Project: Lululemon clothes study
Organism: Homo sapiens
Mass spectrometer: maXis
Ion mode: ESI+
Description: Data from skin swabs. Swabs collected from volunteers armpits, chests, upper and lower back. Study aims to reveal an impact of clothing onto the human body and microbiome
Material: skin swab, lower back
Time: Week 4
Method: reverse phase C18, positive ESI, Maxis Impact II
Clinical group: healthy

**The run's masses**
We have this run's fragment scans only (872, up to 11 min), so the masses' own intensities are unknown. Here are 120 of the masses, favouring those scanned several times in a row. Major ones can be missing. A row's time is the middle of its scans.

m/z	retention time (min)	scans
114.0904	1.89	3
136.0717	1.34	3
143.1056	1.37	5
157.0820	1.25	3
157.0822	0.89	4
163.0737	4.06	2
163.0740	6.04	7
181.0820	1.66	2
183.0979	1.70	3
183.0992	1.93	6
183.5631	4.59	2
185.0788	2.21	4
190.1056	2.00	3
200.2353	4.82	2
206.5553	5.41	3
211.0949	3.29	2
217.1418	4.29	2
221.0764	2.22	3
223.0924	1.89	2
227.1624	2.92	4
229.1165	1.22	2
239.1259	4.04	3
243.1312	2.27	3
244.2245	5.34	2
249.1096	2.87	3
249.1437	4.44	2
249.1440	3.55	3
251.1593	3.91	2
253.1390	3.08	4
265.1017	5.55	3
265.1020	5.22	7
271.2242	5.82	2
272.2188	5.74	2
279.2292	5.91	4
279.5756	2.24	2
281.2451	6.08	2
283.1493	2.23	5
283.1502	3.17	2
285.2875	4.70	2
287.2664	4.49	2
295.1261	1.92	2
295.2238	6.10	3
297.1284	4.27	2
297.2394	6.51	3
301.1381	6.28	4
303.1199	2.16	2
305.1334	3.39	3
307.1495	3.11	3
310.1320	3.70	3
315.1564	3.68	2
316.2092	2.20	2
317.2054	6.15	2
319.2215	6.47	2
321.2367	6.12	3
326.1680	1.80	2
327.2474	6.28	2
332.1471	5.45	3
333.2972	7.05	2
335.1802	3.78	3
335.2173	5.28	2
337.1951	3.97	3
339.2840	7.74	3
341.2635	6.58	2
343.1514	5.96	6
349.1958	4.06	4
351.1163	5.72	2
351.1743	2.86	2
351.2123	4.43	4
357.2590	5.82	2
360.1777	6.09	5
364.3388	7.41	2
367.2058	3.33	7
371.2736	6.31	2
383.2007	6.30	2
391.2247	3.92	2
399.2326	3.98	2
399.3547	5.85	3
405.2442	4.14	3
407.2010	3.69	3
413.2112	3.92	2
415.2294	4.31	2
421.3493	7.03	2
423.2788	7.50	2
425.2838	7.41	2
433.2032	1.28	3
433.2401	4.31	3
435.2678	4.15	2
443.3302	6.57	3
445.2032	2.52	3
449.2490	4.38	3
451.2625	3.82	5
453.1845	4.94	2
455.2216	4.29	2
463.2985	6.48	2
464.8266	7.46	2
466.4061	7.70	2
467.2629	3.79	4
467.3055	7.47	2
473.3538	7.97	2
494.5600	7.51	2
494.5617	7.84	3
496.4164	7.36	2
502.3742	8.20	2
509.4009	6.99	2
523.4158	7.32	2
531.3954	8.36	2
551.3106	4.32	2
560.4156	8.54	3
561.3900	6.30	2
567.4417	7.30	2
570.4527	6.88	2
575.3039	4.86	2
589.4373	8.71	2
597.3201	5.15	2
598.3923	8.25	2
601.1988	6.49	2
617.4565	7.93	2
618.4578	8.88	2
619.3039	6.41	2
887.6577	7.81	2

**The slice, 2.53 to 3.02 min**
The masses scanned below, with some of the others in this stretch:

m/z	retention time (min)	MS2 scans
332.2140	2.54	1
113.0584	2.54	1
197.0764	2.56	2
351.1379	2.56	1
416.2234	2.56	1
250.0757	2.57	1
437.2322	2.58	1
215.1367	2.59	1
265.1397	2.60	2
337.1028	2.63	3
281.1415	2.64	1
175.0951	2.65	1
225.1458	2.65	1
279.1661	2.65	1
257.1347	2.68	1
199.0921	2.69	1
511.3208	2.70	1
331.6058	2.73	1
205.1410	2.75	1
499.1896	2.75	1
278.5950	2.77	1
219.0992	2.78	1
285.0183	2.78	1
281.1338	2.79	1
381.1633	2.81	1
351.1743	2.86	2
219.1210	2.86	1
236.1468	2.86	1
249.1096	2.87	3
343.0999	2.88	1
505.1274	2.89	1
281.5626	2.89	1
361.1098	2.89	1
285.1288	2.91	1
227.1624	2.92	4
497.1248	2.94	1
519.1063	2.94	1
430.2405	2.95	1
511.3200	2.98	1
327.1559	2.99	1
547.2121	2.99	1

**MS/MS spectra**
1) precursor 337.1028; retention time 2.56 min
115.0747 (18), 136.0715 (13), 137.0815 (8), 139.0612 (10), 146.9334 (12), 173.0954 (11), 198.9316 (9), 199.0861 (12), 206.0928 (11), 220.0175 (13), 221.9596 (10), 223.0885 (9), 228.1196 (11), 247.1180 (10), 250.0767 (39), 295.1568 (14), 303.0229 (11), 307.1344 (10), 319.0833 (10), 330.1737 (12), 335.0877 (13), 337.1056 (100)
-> Tentative composition C18H18NaO5+. Another ion of the same compound would help confirm this.

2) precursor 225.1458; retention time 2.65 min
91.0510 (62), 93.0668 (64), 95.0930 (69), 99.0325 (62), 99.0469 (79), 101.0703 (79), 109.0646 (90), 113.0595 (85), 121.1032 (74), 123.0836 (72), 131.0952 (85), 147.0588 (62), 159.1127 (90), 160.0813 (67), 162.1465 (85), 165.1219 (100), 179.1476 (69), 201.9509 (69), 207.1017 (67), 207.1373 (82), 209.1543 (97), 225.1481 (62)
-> The ion is C13H21O3+. This scan alone may not settle the call. Much of the strong signal is not assigned to this ion.

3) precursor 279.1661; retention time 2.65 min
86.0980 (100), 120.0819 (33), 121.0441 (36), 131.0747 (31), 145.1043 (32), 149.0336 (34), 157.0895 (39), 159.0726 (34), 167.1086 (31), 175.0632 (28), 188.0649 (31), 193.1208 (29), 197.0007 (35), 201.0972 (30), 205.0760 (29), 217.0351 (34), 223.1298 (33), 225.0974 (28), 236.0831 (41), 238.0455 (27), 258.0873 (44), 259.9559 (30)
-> By mass alone: 86.0980 C5H12N+. Often a marker: 86.0980 (leucine or isoleucine immonium); isomers are possible.

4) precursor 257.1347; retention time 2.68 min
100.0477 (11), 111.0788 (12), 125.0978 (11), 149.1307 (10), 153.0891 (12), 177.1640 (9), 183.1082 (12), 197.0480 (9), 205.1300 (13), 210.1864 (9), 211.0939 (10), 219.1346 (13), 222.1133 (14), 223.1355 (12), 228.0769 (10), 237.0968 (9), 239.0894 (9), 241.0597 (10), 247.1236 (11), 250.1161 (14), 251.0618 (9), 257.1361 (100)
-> Tentative composition C11H22NaO5+. Another ion of the same compound would help confirm this.

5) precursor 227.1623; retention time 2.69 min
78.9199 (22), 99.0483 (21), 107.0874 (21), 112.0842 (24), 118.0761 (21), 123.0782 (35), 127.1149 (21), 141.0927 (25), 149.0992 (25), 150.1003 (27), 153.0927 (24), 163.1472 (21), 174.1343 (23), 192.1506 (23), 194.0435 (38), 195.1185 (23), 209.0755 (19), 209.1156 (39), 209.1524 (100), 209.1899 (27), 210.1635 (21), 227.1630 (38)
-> The ion is C13H23O3+. This scan alone may not settle the call. Much of the strong signal is not assigned to this ion.

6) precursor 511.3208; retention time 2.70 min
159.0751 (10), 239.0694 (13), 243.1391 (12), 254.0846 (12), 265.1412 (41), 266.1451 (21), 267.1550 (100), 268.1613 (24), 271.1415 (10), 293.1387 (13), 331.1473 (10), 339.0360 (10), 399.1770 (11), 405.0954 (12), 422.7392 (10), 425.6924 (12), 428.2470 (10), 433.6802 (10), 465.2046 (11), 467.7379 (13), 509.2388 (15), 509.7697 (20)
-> The ion is C26H48NaO8+. This scan alone may not settle the call.

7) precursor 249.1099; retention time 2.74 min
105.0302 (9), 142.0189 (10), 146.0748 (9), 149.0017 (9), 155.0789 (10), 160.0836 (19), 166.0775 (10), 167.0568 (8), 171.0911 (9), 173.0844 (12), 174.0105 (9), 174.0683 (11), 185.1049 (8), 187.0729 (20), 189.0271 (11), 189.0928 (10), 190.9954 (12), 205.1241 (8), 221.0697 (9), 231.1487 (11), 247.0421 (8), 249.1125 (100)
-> Tentative composition C14H17O4+. This scan alone may not settle the call.

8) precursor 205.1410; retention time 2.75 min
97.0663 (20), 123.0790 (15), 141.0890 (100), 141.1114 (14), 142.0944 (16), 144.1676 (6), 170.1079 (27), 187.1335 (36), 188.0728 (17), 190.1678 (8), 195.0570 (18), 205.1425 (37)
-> The ion is C10H21O4+. This scan alone may not settle the call.

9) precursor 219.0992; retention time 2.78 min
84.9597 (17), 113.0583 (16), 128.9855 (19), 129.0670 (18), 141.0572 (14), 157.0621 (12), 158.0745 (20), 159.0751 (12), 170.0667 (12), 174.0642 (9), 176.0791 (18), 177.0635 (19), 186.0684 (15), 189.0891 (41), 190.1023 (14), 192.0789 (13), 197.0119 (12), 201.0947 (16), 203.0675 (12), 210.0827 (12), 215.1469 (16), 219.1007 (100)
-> The ion is C13H15O3+. This scan alone may not settle the call.

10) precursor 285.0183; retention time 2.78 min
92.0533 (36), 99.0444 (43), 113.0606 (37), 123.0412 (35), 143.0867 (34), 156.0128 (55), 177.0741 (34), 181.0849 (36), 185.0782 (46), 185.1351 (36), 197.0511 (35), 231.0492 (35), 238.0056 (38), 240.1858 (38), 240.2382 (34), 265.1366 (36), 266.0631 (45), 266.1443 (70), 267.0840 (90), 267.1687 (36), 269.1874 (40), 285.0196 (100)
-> Tentative composition C10H10ClN4O2S+. This scan alone may not settle the call. Much of the strong signal is not assigned to this ion.

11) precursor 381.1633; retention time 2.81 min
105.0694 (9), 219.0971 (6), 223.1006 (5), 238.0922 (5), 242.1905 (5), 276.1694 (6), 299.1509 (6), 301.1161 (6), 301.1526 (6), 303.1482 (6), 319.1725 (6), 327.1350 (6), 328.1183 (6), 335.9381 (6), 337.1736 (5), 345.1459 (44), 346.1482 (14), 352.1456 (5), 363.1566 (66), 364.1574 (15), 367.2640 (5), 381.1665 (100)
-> Formula candidates: C22H25N2O2S+ 0.56. The first would be C22H24N2O2S as [M+H]+. Assuming C22H25N2O2S+: fragments: 363.1566 C22H23N2OS+, 345.1459 C22H21N2S+. Neutral losses: 2 H2O to 345.1459.

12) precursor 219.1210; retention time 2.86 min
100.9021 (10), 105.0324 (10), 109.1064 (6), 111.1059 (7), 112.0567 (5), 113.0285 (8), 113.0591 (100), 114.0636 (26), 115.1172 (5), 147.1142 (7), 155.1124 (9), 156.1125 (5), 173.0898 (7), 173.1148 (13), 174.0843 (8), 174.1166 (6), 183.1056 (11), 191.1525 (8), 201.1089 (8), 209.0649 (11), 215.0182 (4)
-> Ion C10H19O5+, likely [M+H]+ of C10H18O5; structure open. This scan alone may not settle the call.

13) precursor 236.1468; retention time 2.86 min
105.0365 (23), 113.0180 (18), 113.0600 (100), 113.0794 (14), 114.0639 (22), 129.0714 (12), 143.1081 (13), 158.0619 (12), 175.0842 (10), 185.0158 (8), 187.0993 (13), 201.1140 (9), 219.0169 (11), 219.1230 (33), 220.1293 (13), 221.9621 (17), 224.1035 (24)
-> Comes out with scan 12, and the two masses fit one molecule, C10H18O5, as [M+H]+ there and [M+NH4]+ here. The ion is then C10H22NO5+.

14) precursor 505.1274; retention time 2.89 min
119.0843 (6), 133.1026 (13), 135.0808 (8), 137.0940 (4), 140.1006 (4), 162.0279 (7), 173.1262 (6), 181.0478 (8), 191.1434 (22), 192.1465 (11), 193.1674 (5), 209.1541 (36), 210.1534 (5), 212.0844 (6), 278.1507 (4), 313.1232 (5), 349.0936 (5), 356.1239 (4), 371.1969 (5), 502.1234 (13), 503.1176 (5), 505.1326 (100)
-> Ion C22H26NaO12+, likely [M+Na]+ of C22H26O12; structure open. Another ion of the same compound would help confirm this.

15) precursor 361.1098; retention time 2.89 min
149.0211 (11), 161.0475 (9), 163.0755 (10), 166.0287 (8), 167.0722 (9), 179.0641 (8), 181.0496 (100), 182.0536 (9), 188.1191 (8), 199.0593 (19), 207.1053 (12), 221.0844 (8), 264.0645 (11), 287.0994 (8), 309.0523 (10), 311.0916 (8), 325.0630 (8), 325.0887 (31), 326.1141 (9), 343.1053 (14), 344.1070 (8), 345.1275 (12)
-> Ion C15H21O10+, likely [M+H]+ of C15H20O10; structure open. This scan alone may not settle the call.
Chance of each structure for C15H20O10 [M+H]+: COc1cc(C(=O)OCC2OC(O)C(O)C(O)C2O)cc(OC)c1O: 31%; not listed: 69%

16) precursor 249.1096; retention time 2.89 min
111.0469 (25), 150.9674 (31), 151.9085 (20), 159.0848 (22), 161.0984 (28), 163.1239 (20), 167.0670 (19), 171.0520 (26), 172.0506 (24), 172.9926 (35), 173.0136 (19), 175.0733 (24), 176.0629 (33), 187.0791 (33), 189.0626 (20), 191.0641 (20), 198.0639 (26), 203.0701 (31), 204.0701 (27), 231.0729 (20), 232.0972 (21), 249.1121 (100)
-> Tentative composition C14H17O4+. This scan alone may not settle the call. Much of the strong signal is not assigned to this ion.

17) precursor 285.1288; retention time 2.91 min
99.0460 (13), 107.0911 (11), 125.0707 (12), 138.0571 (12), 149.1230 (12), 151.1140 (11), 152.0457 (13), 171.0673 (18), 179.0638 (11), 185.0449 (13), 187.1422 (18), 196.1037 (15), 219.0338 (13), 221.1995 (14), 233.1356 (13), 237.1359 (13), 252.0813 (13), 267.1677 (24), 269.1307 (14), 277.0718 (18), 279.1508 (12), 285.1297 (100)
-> The ion is C12H22NaO6+. Another ion of the same compound would help confirm this. Much of the strong signal is not assigned to this ion.

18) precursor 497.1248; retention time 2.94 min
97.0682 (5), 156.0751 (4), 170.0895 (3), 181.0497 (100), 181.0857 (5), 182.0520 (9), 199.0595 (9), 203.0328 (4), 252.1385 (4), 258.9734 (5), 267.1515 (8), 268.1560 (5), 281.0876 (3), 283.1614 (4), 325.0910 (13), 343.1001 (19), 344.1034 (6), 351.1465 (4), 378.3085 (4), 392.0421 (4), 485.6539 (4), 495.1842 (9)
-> Ion C22H25O13+, likely [M+H]+ of C22H24O13; structure open.
Chance of each structure for C22H24O13 [M+H]+: COc1cc(C(=O)OCC2OC(Oc3ccc(O)c(C(=O)O)c3)C(O)C(O)C2O)cc(OC)c1O: 24%; not listed: 76%

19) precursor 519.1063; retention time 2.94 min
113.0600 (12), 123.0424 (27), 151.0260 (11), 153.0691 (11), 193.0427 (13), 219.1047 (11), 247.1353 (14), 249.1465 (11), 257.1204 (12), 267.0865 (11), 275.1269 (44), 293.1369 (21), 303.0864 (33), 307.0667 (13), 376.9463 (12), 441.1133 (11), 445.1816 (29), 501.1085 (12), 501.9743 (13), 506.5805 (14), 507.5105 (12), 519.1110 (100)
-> Appears at about the same time as scan 18, and together they fit one molecule, C22H24O13, as [M+H]+ there and [M+Na]+ here. That would make the ion C22H24NaO13+.

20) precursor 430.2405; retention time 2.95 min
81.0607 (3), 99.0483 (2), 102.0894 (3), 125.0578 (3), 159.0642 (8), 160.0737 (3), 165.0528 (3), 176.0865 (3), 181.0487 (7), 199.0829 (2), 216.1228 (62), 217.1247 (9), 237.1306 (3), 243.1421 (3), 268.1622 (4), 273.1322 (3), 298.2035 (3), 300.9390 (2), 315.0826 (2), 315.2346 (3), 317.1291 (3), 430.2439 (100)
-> [M+H]+ of C21H35NO8; best candidate, uncertain: COC(=O)CCC(=O)OCCN1C(C)(C)CC(OC(=O)CCC(=O)OC)CC1(C)C. This scan alone may not settle the call.
Chance of each structure for C21H35NO8 [M+H]+: COC(=O)CCC(=O)OCCN1C(C)(C)CC(OC(=O)CCC(=O)OC)CC1(C)C: 59%; not listed: 41%

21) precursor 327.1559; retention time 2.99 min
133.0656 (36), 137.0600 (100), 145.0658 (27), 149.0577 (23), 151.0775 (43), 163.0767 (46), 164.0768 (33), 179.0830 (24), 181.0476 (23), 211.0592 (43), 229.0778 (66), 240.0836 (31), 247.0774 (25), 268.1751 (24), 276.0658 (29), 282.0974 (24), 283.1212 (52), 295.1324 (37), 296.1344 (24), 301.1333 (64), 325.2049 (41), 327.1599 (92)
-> The ion is C20H23O4+. This scan alone may not settle the call. Much of the strong signal is not assigned to this ion.

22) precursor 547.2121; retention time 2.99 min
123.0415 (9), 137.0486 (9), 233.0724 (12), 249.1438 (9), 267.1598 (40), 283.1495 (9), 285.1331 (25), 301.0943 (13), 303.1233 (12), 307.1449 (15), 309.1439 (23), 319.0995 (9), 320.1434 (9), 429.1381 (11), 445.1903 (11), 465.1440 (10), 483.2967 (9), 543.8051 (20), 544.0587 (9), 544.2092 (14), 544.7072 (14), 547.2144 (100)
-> Tentative composition C26H36NaO11+. Another ion of the same compound would help confirm this.

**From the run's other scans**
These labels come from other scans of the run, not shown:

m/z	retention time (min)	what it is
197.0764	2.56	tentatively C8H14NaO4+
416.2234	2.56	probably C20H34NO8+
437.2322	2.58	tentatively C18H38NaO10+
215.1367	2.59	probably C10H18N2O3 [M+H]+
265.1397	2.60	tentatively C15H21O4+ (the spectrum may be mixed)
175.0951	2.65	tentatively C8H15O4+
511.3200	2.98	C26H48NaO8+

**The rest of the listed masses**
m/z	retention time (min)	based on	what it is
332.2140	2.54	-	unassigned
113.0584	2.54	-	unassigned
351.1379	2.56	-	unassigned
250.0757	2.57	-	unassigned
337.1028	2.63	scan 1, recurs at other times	tentatively C18H18NaO5+ (perhaps background, or a peak's tail)
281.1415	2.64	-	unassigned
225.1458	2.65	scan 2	probably C13H21O3+ (the spectrum may be mixed)
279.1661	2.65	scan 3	unassigned
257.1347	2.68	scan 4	tentatively C11H22NaO5+
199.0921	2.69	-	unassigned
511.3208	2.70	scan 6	probably C26H48NaO8+
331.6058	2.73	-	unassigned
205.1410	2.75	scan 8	probably C10H21O4+
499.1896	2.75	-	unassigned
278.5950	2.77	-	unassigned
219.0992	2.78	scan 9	probably C13H15O3+
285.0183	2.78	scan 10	tentatively C10H10ClN4O2S+ (the spectrum may be mixed)
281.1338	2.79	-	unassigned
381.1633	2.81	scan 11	unassigned
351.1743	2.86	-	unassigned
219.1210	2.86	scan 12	probably C10H18O5 [M+H]+
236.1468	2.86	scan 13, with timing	probably [M+NH4]+ of the molecule that gives 219.1210 (C10H18O5)
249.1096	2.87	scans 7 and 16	tentatively C14H17O4+
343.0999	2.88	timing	probably [M+H-H2O]+ of the molecule that gives 361.1098 (C15H20O10)
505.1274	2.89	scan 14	probably C22H26O12 [M+Na]+
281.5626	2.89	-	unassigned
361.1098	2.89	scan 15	probably C15H20O10 [M+H]+
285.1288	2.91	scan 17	probably C12H22NaO6+ (the spectrum may be mixed)
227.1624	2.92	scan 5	probably C13H23O3+ (the spectrum may be mixed)
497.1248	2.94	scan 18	probably C22H24O13 [M+H]+
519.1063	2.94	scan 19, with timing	probably [M+Na]+ of the molecule that gives 497.1248 (C22H24O13)
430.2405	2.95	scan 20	tentatively COC(=O)CCC(=O)OCCN1C(C)(C)CC(OC(=O)CCC(=O)OC)CC1(C)C, C21H35NO8 [M+H]+, usually a lab contaminant
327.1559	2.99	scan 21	probably C20H23O4+ (the spectrum may be mixed)
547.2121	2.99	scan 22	tentatively C26H36NaO11+

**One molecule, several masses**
- At 2.86 min, 2 masses probably come from one molecule, C10H18O5: 219.1210 [M+H]+ and 236.1468 [M+NH4]+.
- At 2.89 min, 2 masses probably come from one molecule, C15H20O10: 361.1098 [M+H]+ and 343.0999 [M+H-H2O]+.
- At 2.94 min, 2 masses probably come from one molecule, C22H24O13: 497.1248 [M+H]+ and 519.1063 [M+Na]+.